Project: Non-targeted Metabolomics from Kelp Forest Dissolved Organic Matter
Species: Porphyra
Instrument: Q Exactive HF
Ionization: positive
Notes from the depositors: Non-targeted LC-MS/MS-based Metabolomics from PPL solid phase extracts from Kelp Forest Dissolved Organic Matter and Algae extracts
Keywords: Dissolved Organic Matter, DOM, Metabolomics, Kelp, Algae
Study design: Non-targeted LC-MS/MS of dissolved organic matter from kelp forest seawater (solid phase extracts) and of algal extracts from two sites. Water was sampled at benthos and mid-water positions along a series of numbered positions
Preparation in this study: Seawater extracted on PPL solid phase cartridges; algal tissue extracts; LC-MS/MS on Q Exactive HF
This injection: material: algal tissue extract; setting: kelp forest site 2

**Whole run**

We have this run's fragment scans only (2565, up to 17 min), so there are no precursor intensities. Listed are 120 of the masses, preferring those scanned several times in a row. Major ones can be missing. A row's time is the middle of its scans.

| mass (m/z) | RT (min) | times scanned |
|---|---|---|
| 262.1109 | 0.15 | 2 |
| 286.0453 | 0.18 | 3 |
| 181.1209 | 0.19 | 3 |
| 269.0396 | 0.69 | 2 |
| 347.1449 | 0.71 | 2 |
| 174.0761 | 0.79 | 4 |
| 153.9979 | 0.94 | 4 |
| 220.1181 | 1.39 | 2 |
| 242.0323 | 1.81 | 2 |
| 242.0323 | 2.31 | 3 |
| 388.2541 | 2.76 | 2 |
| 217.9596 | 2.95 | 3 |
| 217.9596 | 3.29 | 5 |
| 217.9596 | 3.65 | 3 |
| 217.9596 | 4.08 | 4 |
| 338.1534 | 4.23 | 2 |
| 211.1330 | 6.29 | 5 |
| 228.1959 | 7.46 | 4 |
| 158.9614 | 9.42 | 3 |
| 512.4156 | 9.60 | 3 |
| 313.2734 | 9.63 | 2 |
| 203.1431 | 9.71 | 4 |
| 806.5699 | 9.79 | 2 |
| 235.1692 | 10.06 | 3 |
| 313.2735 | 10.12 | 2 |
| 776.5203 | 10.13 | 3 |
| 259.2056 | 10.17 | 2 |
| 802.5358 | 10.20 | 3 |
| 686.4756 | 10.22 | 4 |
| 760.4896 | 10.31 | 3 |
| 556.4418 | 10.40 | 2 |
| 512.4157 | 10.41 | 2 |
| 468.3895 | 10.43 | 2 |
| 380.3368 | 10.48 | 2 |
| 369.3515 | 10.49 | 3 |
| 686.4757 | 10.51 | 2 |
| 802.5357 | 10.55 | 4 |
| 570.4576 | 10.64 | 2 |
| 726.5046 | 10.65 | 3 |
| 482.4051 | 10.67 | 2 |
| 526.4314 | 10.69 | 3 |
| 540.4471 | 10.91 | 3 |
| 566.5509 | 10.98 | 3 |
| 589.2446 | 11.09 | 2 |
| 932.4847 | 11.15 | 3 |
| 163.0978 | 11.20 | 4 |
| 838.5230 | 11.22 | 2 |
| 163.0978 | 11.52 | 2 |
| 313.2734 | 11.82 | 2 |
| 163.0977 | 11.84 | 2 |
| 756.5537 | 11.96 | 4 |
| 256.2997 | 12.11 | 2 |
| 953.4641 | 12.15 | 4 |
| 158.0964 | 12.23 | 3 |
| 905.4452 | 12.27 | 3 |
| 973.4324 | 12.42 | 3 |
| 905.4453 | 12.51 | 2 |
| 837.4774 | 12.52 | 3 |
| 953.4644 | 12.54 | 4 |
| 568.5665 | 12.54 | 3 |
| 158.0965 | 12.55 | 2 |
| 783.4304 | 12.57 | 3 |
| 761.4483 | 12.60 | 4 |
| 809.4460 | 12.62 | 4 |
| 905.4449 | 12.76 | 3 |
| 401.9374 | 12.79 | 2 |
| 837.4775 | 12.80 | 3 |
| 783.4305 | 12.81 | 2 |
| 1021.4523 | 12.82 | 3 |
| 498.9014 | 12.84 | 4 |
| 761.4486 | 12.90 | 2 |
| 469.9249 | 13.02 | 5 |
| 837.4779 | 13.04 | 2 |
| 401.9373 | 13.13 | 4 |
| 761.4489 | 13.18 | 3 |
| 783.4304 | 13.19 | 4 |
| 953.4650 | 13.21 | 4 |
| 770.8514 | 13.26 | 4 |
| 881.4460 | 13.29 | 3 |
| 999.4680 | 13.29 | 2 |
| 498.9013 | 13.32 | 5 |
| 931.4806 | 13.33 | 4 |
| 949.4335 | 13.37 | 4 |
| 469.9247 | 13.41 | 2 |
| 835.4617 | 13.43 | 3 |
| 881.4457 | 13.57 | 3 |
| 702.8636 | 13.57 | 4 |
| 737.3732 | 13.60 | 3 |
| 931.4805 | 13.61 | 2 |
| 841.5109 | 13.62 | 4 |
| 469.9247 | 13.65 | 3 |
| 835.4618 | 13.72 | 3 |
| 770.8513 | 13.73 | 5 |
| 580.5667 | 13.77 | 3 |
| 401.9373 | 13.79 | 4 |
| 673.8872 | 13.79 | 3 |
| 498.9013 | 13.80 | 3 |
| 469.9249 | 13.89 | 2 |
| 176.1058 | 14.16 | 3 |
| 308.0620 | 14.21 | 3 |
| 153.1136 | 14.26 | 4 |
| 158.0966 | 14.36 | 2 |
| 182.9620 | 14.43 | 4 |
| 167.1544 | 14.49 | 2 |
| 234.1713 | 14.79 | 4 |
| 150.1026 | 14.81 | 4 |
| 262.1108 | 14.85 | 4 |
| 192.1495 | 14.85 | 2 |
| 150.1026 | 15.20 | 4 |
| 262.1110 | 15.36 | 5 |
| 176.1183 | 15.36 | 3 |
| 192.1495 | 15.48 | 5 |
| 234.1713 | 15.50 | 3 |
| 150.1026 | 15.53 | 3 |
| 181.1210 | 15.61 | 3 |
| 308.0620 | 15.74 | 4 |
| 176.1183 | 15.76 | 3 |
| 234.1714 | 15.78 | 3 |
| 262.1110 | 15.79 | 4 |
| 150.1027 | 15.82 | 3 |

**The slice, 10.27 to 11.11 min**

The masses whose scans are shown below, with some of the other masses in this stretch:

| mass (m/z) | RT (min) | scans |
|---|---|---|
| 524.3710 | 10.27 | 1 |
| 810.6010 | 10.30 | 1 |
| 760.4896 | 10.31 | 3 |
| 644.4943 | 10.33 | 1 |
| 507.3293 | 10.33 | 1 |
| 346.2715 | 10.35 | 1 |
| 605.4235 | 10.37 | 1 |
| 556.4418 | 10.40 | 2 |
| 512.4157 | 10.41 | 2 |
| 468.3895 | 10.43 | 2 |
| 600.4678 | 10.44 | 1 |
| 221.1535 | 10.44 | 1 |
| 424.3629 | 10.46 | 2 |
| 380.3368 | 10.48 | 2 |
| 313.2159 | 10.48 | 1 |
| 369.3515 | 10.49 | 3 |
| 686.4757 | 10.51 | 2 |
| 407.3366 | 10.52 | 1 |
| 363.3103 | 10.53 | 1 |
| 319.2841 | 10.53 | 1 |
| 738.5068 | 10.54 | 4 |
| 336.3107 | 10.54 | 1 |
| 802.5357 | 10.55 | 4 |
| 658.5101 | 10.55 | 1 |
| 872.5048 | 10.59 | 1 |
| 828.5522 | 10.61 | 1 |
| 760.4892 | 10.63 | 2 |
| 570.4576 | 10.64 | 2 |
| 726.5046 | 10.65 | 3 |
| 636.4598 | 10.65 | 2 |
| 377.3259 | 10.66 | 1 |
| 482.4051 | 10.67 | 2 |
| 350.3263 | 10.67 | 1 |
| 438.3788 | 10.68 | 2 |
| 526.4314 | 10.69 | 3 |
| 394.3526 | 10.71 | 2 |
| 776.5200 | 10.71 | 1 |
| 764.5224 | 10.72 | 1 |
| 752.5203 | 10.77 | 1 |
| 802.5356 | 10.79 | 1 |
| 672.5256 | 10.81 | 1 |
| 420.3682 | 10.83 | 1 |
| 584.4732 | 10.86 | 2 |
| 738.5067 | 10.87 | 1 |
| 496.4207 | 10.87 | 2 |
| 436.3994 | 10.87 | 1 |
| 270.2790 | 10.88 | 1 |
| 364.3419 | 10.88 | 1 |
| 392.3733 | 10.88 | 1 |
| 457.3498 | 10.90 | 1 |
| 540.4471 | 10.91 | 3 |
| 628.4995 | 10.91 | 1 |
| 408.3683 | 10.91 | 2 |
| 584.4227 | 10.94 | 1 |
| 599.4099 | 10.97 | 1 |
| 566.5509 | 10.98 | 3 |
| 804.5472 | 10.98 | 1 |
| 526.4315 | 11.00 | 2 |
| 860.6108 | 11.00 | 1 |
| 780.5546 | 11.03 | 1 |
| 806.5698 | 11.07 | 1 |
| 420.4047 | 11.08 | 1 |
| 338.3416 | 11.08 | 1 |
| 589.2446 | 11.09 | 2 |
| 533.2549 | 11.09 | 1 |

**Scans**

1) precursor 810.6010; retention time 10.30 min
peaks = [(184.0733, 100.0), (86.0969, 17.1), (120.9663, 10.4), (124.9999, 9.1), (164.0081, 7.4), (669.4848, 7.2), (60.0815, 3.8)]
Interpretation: PC 38:4, C46H84NO8P, [M+H]+; phosphatidylcholine by its class-specific fragments.
Fragment ions:
  184.0733: C5H15NO4P+
  124.9999: C2H6O4P+
  86.0969: C5H12N+

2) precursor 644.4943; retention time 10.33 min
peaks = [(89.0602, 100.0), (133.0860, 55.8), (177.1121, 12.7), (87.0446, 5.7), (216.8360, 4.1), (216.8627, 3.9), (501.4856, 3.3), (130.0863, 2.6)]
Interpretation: Likely formula C32H66O11 ([M+NH4]+, ion C32H70NO11+). Class: Organooxygen compounds.
Ranked candidates for C32H66O11 [M+NH4]+:
  CCCCCCCCCCCCOCCOCCOCCOCCOCCOCCOCCOCCOCCOCCO: 0.37
  CC(C)CC(C)CC(CC(C)C)OCCOCCOCCOCCOCCOCCOCCOCCOCCOCCO: 0.06
  CCCCCCCCCCC(C)OCCOCCOCCOCCOCCOCCOCCOCCOCCOCCO (in silico): 0.04
  not listed: 0.53
Fragment ions:
  177.1121: C8H17O4+
  133.0860: C6H13O3+
  89.0602: C4H9O2+
  87.0446: C4H7O2+

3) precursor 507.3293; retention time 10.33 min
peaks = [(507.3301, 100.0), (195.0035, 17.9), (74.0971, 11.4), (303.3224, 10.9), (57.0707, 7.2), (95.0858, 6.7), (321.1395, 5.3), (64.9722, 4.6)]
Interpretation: Ion formula C27H48NaO7+; adduct and structure open. This ion alone may not settle the call.

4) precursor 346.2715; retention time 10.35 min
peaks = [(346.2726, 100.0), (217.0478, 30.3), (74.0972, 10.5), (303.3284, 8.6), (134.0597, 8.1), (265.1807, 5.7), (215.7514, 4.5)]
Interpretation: Ion formula C20H37NNaO2+; adduct and structure open. This ion alone may not settle the call.

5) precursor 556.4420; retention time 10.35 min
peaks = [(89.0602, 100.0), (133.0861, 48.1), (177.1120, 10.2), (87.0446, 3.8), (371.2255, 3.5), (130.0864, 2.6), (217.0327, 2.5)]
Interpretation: Tentatively Octaethylene glycol monododecyl ether, CCCCCCCCCCCCOCCOCCOCCOCCOCCOCCOCCOCCO or a related isomer (C28H58O9, [M+NH4]+).
Fragment ions:
  177.1120: C8H17O4+
  133.0861: C6H13O3+
  89.0602: C4H9O2+

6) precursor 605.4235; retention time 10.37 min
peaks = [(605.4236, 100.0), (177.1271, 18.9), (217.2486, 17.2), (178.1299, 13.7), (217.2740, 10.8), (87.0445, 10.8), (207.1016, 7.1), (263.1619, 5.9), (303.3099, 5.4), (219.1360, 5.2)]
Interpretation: Ion formula C30H62NaO10+; adduct and structure open. This ion alone may not settle the call.

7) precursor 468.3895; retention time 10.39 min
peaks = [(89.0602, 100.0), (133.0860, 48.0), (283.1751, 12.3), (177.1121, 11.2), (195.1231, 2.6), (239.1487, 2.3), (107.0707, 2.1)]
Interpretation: Likely formula C24H50O7 ([M+NH4]+, ion C24H54NO7+). Class: Organooxygen compounds.
Ranked candidates for C24H50O7 [M+NH4]+:
  Hexaethylene glycol monododecyl ether, CCCCCCCCCCCCOCCOCCOCCOCCOCCOCCO: 0.15
  CCCCCCCCCCC(C)OCCOCCOCCOCCOCCOCCO (in silico): 0.05
  CCCCCCCC(CCCC)OCCOCCOCCOCCOCCOCCO: 0.04
  not listed: 0.76
Fragment ions:
  283.1751: C12H27O7+ (loss of C12H27N)

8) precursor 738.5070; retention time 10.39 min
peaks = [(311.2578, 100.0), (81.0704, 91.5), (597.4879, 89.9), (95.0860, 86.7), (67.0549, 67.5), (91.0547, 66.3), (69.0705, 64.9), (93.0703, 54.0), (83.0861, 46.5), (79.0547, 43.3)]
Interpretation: Ion formula C41H73NO8P+; adduct and structure open. Class: Glycerophospholipids.
Fragment ions:
  95.0860: C7H11+
  93.0703: C7H9+
  91.0547: C7H7+
  83.0861: C6H11+
  81.0704: C6H9+
  79.0547: C6H7+
  69.0705: C5H9+
  67.0549: C5H7+

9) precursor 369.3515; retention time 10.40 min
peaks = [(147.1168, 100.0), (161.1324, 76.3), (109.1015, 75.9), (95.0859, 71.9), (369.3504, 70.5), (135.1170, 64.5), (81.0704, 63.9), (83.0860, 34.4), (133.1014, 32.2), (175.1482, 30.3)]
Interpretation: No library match. No formula scored well. Fragments with one fitting formula: 135.1170 C10H15+, 133.1014 C10H13+, 109.1015 C8H13+, 95.0859 C7H11+, 83.0860 C6H11+, 81.0704 C6H9+.

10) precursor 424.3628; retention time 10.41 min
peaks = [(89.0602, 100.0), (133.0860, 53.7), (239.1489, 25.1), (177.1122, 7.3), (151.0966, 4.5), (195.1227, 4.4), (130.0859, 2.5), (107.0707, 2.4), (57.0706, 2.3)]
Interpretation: Likely Laureth-5, CCCCCCCCCCCCOCCOCCOCCOCCOCCO or a close isomer (C22H46O6, [M+NH4]+).
Ranked candidates for C22H46O6 [M+NH4]+:
  Laureth-5, CCCCCCCCCCCCOCCOCCOCCOCCOCCO: 0.49
  CCCCCCCCCCC(C)OCCOCCOCCOCCOCCO: 0.17
  CCCCCCCCCC(CC)OCCOCCOCCOCCOCCO: 0.09
  CCCCCCCC(CCCC)OCCOCCOCCOCCOCCO: 0.04
  not listed: 0.21
Fragment ions:
  239.1489: C10H23O6+ (loss of C12H27N)
  195.1227: C8H19O5+
  151.0966: C6H15O4+

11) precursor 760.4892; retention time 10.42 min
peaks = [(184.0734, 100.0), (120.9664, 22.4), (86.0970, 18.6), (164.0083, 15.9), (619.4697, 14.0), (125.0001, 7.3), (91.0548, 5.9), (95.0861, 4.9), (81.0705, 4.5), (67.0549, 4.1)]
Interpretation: Tentative composition C41H72NNaO8P+.
Fragment ions:
  164.0083: C2H8NNaO4P+
  95.0861: C7H11+
  91.0548: C7H7+
  86.0970: C5H12N+
  81.0705: C6H9+
  67.0549: C5H7+

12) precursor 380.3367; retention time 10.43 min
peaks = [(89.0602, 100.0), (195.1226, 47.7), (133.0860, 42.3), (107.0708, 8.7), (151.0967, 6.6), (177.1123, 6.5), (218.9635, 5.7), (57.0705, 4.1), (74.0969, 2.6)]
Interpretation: Tentatively 3,6,9,12-Tetraoxatetracosan-1-ol, CCCCCCCCCCCCOCCOCCOCCOCCO or a related isomer (C20H42O5, [M+NH4]+). Class: Organooxygen compounds.
Fragment ions:
  195.1226: C8H19O5+ (loss of C12H27N)
  151.0967: C6H15O4+
  107.0708: C4H11O3+
  57.0705: C4H9+

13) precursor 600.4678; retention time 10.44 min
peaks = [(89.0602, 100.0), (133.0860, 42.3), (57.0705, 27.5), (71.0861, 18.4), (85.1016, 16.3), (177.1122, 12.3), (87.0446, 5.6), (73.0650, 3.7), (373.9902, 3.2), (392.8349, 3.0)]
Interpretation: C30H62O10, seen as [M+NH4]+. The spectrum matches Polidocanol, CCCCCCCCCCCCOCCOCCOCCOCCOCCOCCOCCOCCOCCO (MSI level 2). Chain isomers are possible.
Fragment ions:
  177.1122: C8H17O4+
  133.0860: C6H13O3+
  89.0602: C4H9O2+
  85.1016: C6H13+
  73.0650: C4H9O+
  71.0861: C5H11+
  57.0705: C4H9+

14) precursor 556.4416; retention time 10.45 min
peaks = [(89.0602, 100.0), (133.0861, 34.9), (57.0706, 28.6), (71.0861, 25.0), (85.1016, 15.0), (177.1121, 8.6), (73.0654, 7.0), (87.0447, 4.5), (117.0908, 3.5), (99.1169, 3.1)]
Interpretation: Likely Octaethylene glycol monododecyl ether, CCCCCCCCCCCCOCCOCCOCCOCCOCCOCCOCCOCCO or a close isomer (C28H58O9, [M+NH4]+). Class: Organooxygen compounds.
Fragment ions:
  177.1121: C8H17O4+
  133.0861: C6H13O3+
  89.0602: C4H9O2+
  87.0447: C4H7O2+
  85.1016: C6H13+
  73.0654: C4H9O+
  71.0861: C5H11+
  57.0706: C4H9+

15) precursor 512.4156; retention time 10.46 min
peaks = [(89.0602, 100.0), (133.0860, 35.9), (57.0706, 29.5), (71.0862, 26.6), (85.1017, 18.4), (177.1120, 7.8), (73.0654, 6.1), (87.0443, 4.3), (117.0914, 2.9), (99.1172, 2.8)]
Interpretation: Tentatively Dodecylheptaglycol, CCCCCCCCCCCCOCCOCCOCCOCCOCCOCCOCCO or a related isomer (C26H54O8, [M+NH4]+).
Fragment ions:
  177.1120: C8H17O4+
  133.0860: C6H13O3+
  89.0602: C4H9O2+
  87.0443: C4H7O2+
  85.1017: C6H13+
  73.0654: C4H9O+
  71.0862: C5H11+
  57.0706: C4H9+

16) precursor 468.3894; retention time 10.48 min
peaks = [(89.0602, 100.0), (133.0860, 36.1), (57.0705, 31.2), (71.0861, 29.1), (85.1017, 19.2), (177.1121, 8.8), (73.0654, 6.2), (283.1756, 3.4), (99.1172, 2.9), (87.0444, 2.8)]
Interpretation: Tentatively Hexaethylene glycol monododecyl ether, CCCCCCCCCCCCOCCOCCOCCOCCOCCOCCO or a related isomer (C24H50O7, [M+NH4]+). Class: Organooxygen compounds.
Fragment ions:
  85.1017: C6H13+
  73.0654: C4H9O+
  71.0861: C5H11+
  57.0705: C4H9+

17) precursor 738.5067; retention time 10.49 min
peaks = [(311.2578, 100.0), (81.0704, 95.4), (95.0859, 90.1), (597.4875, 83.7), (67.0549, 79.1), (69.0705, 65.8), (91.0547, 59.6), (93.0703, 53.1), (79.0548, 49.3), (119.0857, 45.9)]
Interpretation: Ion formula C41H73NO8P+; adduct and structure open.
Fragment ions:
  119.0857: C9H11+
  95.0859: C7H11+
  93.0703: C7H9+
  91.0547: C7H7+
  81.0704: C6H9+
  79.0548: C6H7+
  69.0705: C5H9+
  67.0549: C5H7+

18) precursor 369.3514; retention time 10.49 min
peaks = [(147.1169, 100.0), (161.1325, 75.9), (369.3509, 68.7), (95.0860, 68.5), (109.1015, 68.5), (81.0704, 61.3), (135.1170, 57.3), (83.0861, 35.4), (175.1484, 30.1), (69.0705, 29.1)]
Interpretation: Ion formula C27H45+; adduct and structure open.
Fragment ions:
  369.3509: C27H45+ (precursor)
  175.1484: C13H19+ (loss of C14H26)
  161.1325: C12H17+
  147.1169: C11H15+
  135.1170: C10H15+
  109.1015: C8H13+
  95.0860: C7H11+
  83.0861: C6H11+
  81.0704: C6H9+
  69.0705: C5H9+

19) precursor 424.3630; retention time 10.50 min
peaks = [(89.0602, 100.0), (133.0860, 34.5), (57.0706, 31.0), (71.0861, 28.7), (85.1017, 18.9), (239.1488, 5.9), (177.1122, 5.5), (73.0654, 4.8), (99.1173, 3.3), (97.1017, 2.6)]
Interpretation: Tentatively Laureth-5, CCCCCCCCCCCCOCCOCCOCCOCCOCCO or a related isomer (C22H46O6, [M+NH4]+).
Fragment ions:
  239.1488: C10H23O6+ (loss of C12H27N)
  85.1017: C6H13+
  73.0654: C4H9O+
  71.0861: C5H11+
  57.0706: C4H9+

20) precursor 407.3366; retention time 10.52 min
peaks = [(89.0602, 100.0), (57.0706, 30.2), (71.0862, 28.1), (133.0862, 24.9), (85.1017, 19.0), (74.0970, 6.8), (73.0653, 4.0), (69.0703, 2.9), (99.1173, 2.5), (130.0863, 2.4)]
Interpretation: Appears at about the same time as scan 10, and the two masses fit one molecule, C22H46O6, as [M+NH4]+ there and [M+H]+ here. Laureth-5, C22H46O6, [M+H]+, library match (level 2). SMILES CCCCCCCCCCCCOCCOCCOCCOCCOCCO Branching and double-bond position are not determined by this spectrum.
Fragment ions:
  99.1173: C7H15+
  85.1017: C6H13+
  73.0653: C4H9O+
  71.0862: C5H11+
  69.0703: C5H9+
  57.0706: C4H9+

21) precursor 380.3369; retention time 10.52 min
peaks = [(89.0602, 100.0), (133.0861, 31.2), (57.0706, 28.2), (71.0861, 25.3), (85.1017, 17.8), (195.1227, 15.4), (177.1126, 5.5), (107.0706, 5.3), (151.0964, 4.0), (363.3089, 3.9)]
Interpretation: Likely 3,6,9,12-Tetraoxatetracosan-1-ol, CCCCCCCCCCCCOCCOCCOCCOCCO or a close isomer (C20H42O5, [M+NH4]+).
Fragment ions:
  195.1227: C8H19O5+ (loss of C12H27N)
  107.0706: C4H11O3+
  85.1017: C6H13+
  71.0861: C5H11+
  57.0706: C4H9+

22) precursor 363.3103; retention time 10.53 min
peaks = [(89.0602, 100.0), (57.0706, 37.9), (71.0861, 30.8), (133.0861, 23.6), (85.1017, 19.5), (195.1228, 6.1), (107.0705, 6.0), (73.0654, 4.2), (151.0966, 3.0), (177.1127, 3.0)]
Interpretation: Comes out with scan 21, and together they fit one molecule, C20H42O5, as [M+NH4]+ there and [M+H]+ here. 3,6,9,12-Tetraoxatetracosan-1-ol, C20H42O5, [M+H]+, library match (level 2). SMILES CCCCCCCCCCCCOCCOCCOCCOCCO Chain, branch and double-bond positions are not determined.
Fragment ions:
  195.1228: C8H19O5+ (loss of C12H24)
  151.0966: C6H15O4+
  107.0705: C4H11O3+
  85.1017: C6H13+
  73.0654: C4H9O+
  71.0861: C5H11+
  57.0706: C4H9+

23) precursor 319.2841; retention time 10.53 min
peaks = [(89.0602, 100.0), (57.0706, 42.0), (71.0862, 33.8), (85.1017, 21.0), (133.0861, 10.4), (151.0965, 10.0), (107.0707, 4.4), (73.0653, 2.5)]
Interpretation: Neutral formula C18H38O4 ([M+H]+); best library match Triethylene Glycol Monododecyl Ether, SMILES C(CCCCCCCCCCC)OCCOCCOCCO. The spectrum does not place double bonds or branches.
Fragment ions:
  151.0965: C6H15O4+ (loss of C12H24)
  107.0707: C4H11O3+
  85.1017: C6H13+
  73.0653: C4H9O+
  71.0862: C5H11+
  57.0706: C4H9+

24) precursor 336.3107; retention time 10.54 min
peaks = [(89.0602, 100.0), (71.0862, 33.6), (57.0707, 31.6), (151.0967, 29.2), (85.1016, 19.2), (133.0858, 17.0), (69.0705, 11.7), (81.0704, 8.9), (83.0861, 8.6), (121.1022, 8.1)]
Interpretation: Comes out with scan 23, and together they fit one molecule, C18H38O4, as [M+H]+ there and [M+NH4]+ here. Likely Triethylene Glycol Monododecyl Ether, CCCCCCCCCCCCOCCOCCOCCO or a close isomer (C18H38O4, [M+NH4]+).
Fragment ions:
  151.0967: C6H15O4+ (loss of C12H27N)
  121.1022: C9H13+
  85.1016: C6H13+
  83.0861: C6H11+
  81.0704: C6H9+
  71.0862: C5H11+
  69.0705: C5H9+
  57.0707: C4H9+

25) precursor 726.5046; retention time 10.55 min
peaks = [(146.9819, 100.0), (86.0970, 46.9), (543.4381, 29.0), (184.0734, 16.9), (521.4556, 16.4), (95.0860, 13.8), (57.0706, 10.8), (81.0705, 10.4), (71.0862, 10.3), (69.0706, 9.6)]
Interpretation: Lipid PC 30:1 (C38H74NO8P, [M+Na]+); chains and positions are not fixed.
Fragment ions:
  521.4556: C31H62NaO4+
  146.9819: C2H5NaO4P+
  95.0860: C7H11+
  86.0970: C5H12N+
  81.0705: C6H9+
  71.0862: C5H11+
  69.0706: C5H9+
  57.0706: C4H9+

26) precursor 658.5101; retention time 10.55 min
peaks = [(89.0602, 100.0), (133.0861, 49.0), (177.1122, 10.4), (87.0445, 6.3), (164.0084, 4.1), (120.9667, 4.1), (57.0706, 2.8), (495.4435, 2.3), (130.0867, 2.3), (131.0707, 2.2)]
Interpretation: Likely formula C33H68O11 ([M+NH4]+, ion C33H72NO11+).
Ranked candidates for C33H68O11 [M+NH4]+:
  C13-Alcohol-10-ethoxylate, CCCCCCCCCCCCCOCCOCCOCCOCCOCCOCCOCCOCCOCCOCCO: 0.23
  CCCCCCCCCCCC(C)OCCOCCOCCOCCOCCOCCOCCOCCOCCOCCO: 0.20
  CC(C)CCCCCCCCCCOCCOCCOCCOCCOCCOCCOCCOCCOCCOCCO: 0.05
  not listed: 0.52
Fragment ions:
  177.1122: C8H17O4+
  133.0861: C6H13O3+
  89.0602: C4H9O2+
  87.0445: C4H7O2+

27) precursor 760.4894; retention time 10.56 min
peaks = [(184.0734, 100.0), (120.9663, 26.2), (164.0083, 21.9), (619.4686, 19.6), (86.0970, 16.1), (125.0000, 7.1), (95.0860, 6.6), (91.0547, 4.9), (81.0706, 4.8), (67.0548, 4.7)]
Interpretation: Tentative composition C41H72NNaO8P+.
Fragment ions:
  164.0083: C2H8NNaO4P+
  95.0860: C7H11+
  91.0547: C7H7+
  86.0970: C5H12N+
  81.0706: C6H9+
  67.0548: C5H7+

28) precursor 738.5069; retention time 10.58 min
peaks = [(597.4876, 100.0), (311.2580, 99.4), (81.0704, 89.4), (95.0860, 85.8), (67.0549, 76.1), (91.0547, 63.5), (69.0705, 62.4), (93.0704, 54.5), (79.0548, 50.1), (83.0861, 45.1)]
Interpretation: Ion formula C41H73NO8P+; adduct and structure open.
Fragment ions:
  95.0860: C7H11+
  93.0704: C7H9+
  91.0547: C7H7+
  83.0861: C6H11+
  81.0704: C6H9+
  79.0548: C6H7+
  69.0705: C5H9+
  67.0549: C5H7+

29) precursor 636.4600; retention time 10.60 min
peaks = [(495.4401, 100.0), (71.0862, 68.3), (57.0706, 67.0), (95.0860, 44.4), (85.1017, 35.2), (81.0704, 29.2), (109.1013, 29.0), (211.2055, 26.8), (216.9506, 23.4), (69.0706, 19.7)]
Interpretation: Ion formula C33H67NO8P+; adduct and structure open. Class: Glycerophospholipids.
Fragment ions:
  211.2055: C14H27O+
  109.1013: C8H13+
  95.0860: C7H11+
  85.1017: C6H13+
  81.0704: C6H9+
  71.0862: C5H11+
  69.0706: C5H9+
  57.0706: C4H9+

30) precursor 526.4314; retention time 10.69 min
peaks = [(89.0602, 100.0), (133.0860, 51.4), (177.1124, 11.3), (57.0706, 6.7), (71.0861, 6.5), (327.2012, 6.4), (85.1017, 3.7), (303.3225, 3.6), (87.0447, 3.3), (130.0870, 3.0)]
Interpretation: Tentatively CCCCCCCCCCCCCOCCOCCOCCOCCOCCOCCOCCO or a related isomer (C27H56O8, [M+NH4]+).
Fragment ions:
  71.0861: C5H11+
  57.0706: C4H9+

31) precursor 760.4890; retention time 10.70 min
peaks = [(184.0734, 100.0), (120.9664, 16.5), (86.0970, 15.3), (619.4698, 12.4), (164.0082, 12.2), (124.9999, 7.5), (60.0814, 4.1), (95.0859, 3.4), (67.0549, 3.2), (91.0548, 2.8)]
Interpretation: Tentative composition C41H72NNaO8P+.
Fragment ions:
  164.0082: C2H8NNaO4P+
  86.0970: C5H12N+
  60.0814: C3H10N+

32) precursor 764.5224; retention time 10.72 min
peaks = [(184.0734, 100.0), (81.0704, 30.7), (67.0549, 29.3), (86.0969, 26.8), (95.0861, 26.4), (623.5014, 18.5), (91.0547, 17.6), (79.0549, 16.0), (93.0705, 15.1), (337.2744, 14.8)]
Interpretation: Ion formula C43H75NO8P+; adduct and structure open.
Fragment ions:
  337.2744: C21H37O3+
  184.0734: C5H15NO4P+
  95.0861: C7H11+
  93.0705: C7H9+
  91.0547: C7H7+
  86.0969: C5H12N+
  81.0704: C6H9+
  79.0549: C6H7+
  67.0549: C5H7+

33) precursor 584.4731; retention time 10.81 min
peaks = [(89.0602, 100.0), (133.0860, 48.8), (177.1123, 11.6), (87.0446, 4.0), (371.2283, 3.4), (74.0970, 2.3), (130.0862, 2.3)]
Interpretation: Tentatively CCCCCCCCCCCCCCOCCOCCOCCOCCOCCOCCOCCOCCO or a related isomer (C30H62O9, [M+NH4]+).
Fragment ions:
  177.1123: C8H17O4+
  133.0860: C6H13O3+
  89.0602: C4H9O2+
  87.0446: C4H7O2+

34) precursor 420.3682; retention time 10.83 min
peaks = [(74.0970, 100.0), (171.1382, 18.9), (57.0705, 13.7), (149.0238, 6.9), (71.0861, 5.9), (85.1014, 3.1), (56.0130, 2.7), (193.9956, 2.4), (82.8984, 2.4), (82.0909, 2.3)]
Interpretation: Tentative composition C23H50NO5+.
Fragment ions:
  171.1382: C10H19O2+
  71.0861: C5H11+
  57.0705: C4H9+

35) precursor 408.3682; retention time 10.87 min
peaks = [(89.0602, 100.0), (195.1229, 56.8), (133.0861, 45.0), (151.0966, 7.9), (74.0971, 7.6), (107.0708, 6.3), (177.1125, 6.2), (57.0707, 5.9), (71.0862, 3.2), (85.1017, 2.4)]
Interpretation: Tentatively 2-[2-[2-(2-tetradecoxyethoxy)ethoxy]ethoxy]ethanol, CCCCCCCCCCCCCCOCCOCCOCCOCCO or a related isomer (C22H46O5, [M+NH4]+). Class: Organooxygen compounds.
Fragment ions:
  195.1229: C8H19O5+
  151.0966: C6H15O4+
  107.0708: C4H11O3+
  57.0707: C4H9+

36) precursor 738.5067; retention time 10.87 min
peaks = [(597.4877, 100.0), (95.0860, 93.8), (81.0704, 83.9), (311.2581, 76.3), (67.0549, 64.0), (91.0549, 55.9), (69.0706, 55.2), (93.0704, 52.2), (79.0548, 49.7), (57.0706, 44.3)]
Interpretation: Ion formula C41H73NO8P+; adduct and structure open.
Fragment ions:
  311.2581: C19H35O3+
  95.0860: C7H11+
  93.0704: C7H9+
  91.0549: C7H7+
  81.0704: C6H9+
  79.0548: C6H7+
  69.0706: C5H9+
  67.0549: C5H7+
  57.0706: C4H9+

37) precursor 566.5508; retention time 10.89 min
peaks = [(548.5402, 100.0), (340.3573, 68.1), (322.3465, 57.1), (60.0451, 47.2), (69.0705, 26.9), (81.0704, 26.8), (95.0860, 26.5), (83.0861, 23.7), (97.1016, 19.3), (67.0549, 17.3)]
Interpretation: Likely the lipid Cer 36:1;O2 (C36H71NO3, [M+H]+).
Fragment ions:
  548.5402: C36H70NO2+ (loss of H2O)
  97.1016: C7H13+
  95.0860: C7H11+
  83.0861: C6H11+
  81.0704: C6H9+
  69.0705: C5H9+
  67.0549: C5H7+
  60.0451: C2H6NO+

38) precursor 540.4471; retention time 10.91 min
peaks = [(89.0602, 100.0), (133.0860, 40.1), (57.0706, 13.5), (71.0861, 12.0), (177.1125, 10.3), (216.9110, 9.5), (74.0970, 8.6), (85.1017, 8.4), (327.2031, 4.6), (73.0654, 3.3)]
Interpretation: Tentatively CCCCCCCCCCCCCCOCCOCCOCCOCCOCCOCCOCCO or a related isomer (C28H58O8, [M+NH4]+). Class: Organooxygen compounds.
Fragment ions:
  327.2031: C14H31O8+
  85.1017: C6H13+
  71.0861: C5H11+
  57.0706: C4H9+

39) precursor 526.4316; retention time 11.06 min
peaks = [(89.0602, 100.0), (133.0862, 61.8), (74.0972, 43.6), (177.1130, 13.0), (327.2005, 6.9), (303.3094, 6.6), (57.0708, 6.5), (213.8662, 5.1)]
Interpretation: Tentative composition C27H60NO8+.
Fragment ions:
  57.0708: C4H9+

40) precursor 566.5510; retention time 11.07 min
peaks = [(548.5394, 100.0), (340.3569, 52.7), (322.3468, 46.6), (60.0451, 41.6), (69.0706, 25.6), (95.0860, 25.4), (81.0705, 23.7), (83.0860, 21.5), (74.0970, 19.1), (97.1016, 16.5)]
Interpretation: Ion formula C36H72NO3+; adduct and structure open.
Fragment ions:
  97.1016: C7H13+
  95.0860: C7H11+
  83.0860: C6H11+
  81.0705: C6H9+
  74.0970: C4H12N+
  69.0706: C5H9+
  60.0451: C2H6NO+

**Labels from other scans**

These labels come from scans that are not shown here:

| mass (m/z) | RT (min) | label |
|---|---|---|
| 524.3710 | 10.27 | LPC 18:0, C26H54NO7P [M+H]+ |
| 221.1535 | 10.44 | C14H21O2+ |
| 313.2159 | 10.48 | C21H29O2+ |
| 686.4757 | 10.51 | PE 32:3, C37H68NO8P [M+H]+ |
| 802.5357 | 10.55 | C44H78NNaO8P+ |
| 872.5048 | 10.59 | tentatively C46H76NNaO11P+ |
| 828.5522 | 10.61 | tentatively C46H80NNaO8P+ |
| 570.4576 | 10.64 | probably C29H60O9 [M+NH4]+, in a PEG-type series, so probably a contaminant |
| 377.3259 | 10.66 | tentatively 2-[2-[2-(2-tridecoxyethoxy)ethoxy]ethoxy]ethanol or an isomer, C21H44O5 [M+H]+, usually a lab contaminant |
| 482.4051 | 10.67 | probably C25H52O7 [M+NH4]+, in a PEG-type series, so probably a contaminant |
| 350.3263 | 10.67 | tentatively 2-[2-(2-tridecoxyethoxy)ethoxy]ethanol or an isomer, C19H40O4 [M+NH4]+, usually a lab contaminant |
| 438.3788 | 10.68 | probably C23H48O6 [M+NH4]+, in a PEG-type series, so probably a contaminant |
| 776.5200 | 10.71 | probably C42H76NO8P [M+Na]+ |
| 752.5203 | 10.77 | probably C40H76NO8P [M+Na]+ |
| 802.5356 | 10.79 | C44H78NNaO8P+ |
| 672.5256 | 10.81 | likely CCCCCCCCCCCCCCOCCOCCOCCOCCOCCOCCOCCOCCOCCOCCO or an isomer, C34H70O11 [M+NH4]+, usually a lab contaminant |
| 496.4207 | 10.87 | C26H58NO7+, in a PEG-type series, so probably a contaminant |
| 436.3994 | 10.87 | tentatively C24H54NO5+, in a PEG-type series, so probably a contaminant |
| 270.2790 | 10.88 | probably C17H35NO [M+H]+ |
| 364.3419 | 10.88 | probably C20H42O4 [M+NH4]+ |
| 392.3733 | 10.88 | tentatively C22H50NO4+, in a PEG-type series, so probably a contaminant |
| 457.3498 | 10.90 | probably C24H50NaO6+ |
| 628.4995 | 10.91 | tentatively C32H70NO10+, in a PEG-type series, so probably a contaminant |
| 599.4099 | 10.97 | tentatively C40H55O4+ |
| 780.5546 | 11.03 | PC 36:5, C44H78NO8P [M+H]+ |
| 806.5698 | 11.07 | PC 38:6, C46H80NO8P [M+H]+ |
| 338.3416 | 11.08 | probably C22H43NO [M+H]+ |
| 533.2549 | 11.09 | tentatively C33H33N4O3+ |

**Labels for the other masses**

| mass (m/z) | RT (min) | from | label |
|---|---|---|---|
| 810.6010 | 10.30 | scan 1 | PC 38:4, C46H84NO8P [M+H]+ |
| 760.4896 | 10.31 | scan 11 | tentatively C41H72NNaO8P+ |
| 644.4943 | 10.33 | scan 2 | probably C32H66O11 [M+NH4]+, in a PEG-type series, so probably a contaminant |
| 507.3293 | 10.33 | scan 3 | probably C27H48NaO7+ |
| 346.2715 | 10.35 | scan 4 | probably C20H37NNaO2+ |
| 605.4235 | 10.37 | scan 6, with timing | probably [M+Na]+ of the molecule that gives 600.4678 (putatively Polidocanol or an isomer), usually a lab contaminant |
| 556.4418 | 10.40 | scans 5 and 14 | likely Octaethylene glycol monododecyl ether or an isomer, C28H58O9 [M+NH4]+, usually a lab contaminant |
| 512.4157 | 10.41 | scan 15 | tentatively Dodecylheptaglycol or an isomer, C26H54O8 [M+NH4]+, usually a lab contaminant |
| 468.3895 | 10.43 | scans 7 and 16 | tentatively Hexaethylene glycol monododecyl ether or an isomer, C24H50O7 [M+NH4]+, usually a lab contaminant |
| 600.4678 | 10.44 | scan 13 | putatively Polidocanol or an isomer, C30H62O10 [M+NH4]+, usually a lab contaminant |
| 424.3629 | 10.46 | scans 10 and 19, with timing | probably [M+NH4]+ of the molecule that gives 407.3366 (putatively Laureth-5 or an isomer), usually a lab contaminant |
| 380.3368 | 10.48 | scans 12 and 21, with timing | probably [M+NH4]+ of the molecule that gives 363.3103 (putatively 3,6,9,12-Tetraoxatetracosan-1-ol or an isomer), usually a lab contaminant |
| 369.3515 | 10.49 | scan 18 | C27H45+ |
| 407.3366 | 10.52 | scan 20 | putatively Laureth-5 or an isomer, C22H46O6 [M+H]+, usually a lab contaminant |
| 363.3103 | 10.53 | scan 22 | putatively 3,6,9,12-Tetraoxatetracosan-1-ol or an isomer, C20H42O5 [M+H]+, usually a lab contaminant |
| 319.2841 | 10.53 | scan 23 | putatively Triethylene Glycol Monododecyl Ether or an isomer, C18H38O4 [M+H]+, usually a lab contaminant |
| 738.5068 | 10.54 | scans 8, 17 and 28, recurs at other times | C41H73NO8P+ (perhaps background, or a peak's tail) |
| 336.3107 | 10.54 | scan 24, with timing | probably [M+NH4]+ of the molecule that gives 319.2841 (putatively Triethylene Glycol Monododecyl Ether or an isomer), usually a lab contaminant |
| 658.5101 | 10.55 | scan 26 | probably C33H68O11 [M+NH4]+ |
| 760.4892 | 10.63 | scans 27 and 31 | tentatively C41H72NNaO8P+ |
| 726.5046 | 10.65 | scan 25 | PC 30:1, C38H74NO8P [M+Na]+ |
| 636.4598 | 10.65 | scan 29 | C33H67NO8P+ |
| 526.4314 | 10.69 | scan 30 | tentatively CCCCCCCCCCCCCOCCOCCOCCOCCOCCOCCOCCO or an isomer, C27H56O8 [M+NH4]+, usually a lab contaminant |
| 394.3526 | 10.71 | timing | probably [M+NH4]+ of the molecule that gives 377.3259 (C21H44O5), usually a lab contaminant |
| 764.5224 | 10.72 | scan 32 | C43H75NO8P+ |
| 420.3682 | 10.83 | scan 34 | tentatively C23H50NO5+ |
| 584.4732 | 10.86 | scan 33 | tentatively CCCCCCCCCCCCCCOCCOCCOCCOCCOCCOCCOCCOCCO or an isomer, C30H62O9 [M+NH4]+, usually a lab contaminant |
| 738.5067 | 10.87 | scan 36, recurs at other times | C41H73NO8P+ (perhaps background, or a peak's tail) |
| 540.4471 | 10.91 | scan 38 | tentatively CCCCCCCCCCCCCCOCCOCCOCCOCCOCCOCCOCCO or an isomer, C28H58O8 [M+NH4]+, usually a lab contaminant |
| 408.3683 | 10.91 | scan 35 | tentatively 2-[2-[2-(2-tetradecoxyethoxy)ethoxy]ethoxy]ethanol or an isomer, C22H46O5 [M+NH4]+, usually a lab contaminant |
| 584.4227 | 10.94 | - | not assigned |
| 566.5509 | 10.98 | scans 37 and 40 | likely Cer 36:1;O2, C36H71NO3 [M+H]+ |
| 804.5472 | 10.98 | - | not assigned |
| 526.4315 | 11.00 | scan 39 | tentatively C27H60NO8+, in a PEG-type series, so probably a contaminant |
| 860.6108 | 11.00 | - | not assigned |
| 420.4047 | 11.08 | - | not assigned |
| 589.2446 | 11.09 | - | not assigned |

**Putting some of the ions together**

- At 10.44 min, 2 masses probably come from one molecule, putatively Polidocanol or an isomer (C30H62O10), usually a lab contaminant: 600.4678 [M+NH4]+ and 605.4235 [M+Na]+.
- At 10.52 min, 2 masses probably come from one molecule, putatively Laureth-5 or an isomer (C22H46O6), usually a lab contaminant: 407.3366 [M+H]+ and 424.3629 [M+NH4]+.
- At 10.53 min, 2 masses probably come from one molecule, putatively 3,6,9,12-Tetraoxatetracosan-1-ol or an isomer (C20H42O5), usually a lab contaminant: 363.3103 [M+H]+ and 380.3368 [M+NH4]+.
- At 10.53 min, 2 masses probably come from one molecule, putatively Triethylene Glycol Monododecyl Ether or an isomer (C18H38O4), usually a lab contaminant: 319.2841 [M+H]+ and 336.3107 [M+NH4]+.
- At 10.66 min, 2 masses probably come from one molecule, tentatively 2-[2-[2-(2-tridecoxyethoxy)ethoxy]ethoxy]ethanol or an isomer (C21H44O5), usually a lab contaminant: 377.3259 [M+H]+ and 394.3526 [M+NH4]+.